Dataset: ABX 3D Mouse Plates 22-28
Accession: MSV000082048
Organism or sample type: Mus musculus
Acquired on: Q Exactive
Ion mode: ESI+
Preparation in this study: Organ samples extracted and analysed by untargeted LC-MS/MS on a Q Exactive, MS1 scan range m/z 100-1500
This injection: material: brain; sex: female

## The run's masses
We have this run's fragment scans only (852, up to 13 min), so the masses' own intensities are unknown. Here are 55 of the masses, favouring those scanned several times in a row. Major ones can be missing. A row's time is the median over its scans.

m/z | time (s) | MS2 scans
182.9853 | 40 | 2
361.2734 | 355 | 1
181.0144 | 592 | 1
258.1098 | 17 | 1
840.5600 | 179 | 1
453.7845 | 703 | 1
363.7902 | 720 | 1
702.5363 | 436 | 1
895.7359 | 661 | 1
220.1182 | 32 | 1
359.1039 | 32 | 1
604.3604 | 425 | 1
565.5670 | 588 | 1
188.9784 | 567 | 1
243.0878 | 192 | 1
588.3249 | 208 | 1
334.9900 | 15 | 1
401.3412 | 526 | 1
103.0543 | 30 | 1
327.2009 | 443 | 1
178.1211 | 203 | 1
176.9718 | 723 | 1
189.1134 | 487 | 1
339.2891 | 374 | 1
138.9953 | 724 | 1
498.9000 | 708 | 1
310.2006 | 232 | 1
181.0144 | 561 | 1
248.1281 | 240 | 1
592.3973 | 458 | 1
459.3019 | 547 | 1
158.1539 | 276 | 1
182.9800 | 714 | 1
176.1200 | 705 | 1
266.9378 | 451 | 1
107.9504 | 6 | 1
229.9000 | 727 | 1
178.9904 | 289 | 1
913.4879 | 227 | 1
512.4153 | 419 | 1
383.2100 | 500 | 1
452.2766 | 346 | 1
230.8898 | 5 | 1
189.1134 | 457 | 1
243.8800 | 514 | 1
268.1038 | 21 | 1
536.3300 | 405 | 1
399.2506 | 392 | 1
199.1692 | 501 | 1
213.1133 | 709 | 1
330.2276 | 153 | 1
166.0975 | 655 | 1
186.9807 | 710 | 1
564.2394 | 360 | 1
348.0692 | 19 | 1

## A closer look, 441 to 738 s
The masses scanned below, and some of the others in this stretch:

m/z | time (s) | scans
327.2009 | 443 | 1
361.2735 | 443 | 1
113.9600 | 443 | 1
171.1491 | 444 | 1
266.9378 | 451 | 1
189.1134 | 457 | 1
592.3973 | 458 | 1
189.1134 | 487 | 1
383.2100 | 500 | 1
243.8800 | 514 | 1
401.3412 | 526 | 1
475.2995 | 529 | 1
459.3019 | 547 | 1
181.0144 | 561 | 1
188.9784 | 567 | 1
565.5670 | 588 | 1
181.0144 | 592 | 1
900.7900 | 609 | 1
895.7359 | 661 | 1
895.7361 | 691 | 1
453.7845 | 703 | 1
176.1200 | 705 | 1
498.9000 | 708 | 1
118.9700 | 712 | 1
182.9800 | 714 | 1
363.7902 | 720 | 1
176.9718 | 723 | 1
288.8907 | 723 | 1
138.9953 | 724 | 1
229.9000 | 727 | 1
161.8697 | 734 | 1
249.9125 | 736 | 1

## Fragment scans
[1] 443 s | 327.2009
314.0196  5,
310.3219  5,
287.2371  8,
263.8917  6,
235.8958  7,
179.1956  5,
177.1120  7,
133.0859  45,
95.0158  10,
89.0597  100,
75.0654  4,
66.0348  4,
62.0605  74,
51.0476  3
[M+H]+ of C14H30O8, probably heptaethylene glycol, OCCOCCOCCOCCOCCOCCOCCO. Class: Organooxygen compounds. A better scan would help confirm this.
Annotated peaks:
89.0597 = C4H9O2+ from *CCOCCO
133.0859 = C6H13O3+ from *CCOCCOCCO
177.1120 = C8H17O4+ from *CCOCCOCCOCCO
Possible structures for C14H30O8 [M+H]+ (probability):
heptaethylene glycol, OCCOCCOCCOCCOCCOCCOCCO: 90%
not listed: 10%

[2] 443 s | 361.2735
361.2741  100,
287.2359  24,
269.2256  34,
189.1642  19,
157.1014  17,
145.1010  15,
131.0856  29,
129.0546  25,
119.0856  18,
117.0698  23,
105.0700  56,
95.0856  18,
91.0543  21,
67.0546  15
Tentatively the lipid MG 20:4 (C23H38O4, [M+H-H2O]+).
Annotated peaks:
67.0546 = C5H7+
91.0543 = C7H7+
95.0856 = C7H11+
105.0700 = C8H9+
117.0698 = C9H9+
119.0856 = C9H11+
129.0546 = C6H9O3+
131.0856 = C10H11+
145.1010 = C11H13+
157.1014 = C12H13+
189.1642 = C14H21+
269.2256 = C20H29+ (C3H8O3 lost)
287.2359 = C20H31O+ (C3H6O2 lost)
361.2741 = C23H37O3+ (precursor)

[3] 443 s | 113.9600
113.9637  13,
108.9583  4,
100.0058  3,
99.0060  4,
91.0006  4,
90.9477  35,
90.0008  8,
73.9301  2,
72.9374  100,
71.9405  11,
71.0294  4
Likely inorganic or metal-containing ion.

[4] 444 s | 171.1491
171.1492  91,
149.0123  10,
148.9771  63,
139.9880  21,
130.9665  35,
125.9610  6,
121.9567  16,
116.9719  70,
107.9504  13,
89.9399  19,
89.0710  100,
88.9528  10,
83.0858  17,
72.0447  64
[M+H]+ of C9H18N2O; a weak lead is 3-Cyclohexyl-1,1-dimethylurea, CN(C)C(=O)NC1CCCCC1 or something close to it.

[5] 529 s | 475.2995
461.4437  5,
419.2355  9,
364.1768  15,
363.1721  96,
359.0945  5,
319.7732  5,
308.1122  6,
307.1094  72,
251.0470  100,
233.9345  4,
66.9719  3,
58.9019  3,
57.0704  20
Tentatively bis(2,4-ditert-butylphenyl) hydrogen phosphate, CC(C)(C)c1ccc(OP(=O)(O)Oc2ccc(C(C)(C)C)cc2C(C)(C)C)c(C(C)(C)C)c1 (C28H43O4P, [M+H]+). Class: Organic phosphoric acids and derivatives.
Annotated peaks:
57.0704 = C4H9+
251.0470 = C12H12O4P+
307.1094 = C16H20O4P+
363.1721 = C20H28O4P+
419.2355 = C24H36O4P+ (C4H8 lost)
Possible structures for C28H43O4P [M+H]+ (probability):
bis(2,4-ditert-butylphenyl) hydrogen phosphate, CC(C)(C)c1ccc(OP(=O)(O)Oc2ccc(C(C)(C)C)cc2C(C)(C)C)c(C(C)(C)C)c1: 57%
not listed: 43%

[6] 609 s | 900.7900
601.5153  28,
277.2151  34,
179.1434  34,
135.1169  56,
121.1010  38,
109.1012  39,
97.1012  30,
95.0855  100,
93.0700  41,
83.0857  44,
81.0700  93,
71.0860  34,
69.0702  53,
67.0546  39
Best ion formula, uncertain: C57H104NO6+.

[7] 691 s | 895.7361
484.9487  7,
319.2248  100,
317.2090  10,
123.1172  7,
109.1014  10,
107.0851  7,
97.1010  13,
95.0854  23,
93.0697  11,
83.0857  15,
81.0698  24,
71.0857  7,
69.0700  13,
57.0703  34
Best ion formula, uncertain: C55H100NaO7+.
Annotated peaks:
57.0703 = C4H9+
69.0700 = C5H9+
71.0857 = C5H11+
81.0698 = C6H9+
83.0857 = C6H11+
93.0697 = C7H9+
95.0854 = C7H11+
97.1010 = C7H13+
107.0851 = C8H11+
109.1014 = C8H13+
123.1172 = C9H15+
317.2090 = C18H30NaO3+
319.2248 = C18H32NaO3+

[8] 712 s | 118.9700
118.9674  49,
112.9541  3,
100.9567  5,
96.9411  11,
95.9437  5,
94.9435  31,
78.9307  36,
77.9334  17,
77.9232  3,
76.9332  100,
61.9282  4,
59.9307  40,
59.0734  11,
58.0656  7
Likely inorganic or metal-containing ion.

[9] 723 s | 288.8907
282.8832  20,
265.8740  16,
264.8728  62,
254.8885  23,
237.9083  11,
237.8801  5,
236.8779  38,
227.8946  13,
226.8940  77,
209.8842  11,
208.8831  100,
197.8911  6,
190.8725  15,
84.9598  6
Likely inorganic or metal-containing ion.

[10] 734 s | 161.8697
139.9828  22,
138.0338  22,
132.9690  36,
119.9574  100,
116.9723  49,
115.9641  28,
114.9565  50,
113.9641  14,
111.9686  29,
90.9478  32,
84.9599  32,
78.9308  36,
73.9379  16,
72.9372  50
Likely inorganic or metal-containing ion.

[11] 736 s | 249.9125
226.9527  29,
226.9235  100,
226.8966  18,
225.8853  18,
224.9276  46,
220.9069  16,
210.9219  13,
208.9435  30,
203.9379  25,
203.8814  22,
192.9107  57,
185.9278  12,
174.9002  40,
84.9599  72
Likely inorganic or metal-containing ion.

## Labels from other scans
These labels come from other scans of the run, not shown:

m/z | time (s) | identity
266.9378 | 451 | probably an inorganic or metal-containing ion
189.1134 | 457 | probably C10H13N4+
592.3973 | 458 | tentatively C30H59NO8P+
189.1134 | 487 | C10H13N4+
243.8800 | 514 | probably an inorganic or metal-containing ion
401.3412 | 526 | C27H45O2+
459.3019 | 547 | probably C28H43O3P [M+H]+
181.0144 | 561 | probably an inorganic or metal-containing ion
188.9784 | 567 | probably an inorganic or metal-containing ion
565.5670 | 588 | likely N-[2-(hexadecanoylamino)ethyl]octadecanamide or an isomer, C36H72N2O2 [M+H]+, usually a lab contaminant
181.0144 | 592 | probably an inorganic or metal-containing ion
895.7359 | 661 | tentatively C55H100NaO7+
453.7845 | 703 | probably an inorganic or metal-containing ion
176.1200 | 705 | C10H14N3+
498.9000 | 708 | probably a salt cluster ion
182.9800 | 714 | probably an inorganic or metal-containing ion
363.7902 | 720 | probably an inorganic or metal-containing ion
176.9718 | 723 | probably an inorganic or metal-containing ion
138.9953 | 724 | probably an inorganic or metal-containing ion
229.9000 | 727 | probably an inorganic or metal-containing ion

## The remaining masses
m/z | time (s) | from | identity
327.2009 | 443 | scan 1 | likely heptaethylene glycol, C14H30O8 [M+H]+, usually a lab contaminant
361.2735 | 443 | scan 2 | tentatively MG 20:4, C23H38O4 [M+H-H2O]+
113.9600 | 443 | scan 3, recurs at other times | probably an inorganic or metal-containing ion (perhaps background, or a peak's tail)
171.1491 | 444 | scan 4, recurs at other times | tentatively 3-Cyclohexyl-1,1-dimethylurea or an isomer, C9H18N2O [M+H]+ (perhaps background, or a peak's tail)
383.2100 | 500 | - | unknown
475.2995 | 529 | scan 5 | tentatively bis(2,4-ditert-butylphenyl) hydrogen phosphate, C28H43O4P [M+H]+, usually a lab contaminant
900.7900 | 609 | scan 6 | perhaps an isotope peak of C57H104NO6+
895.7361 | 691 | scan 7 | tentatively C55H100NaO7+
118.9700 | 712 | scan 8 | probably an inorganic or metal-containing ion
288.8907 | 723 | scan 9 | probably an inorganic or metal-containing ion
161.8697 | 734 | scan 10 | probably an inorganic or metal-containing ion
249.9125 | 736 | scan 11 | probably an inorganic or metal-containing ion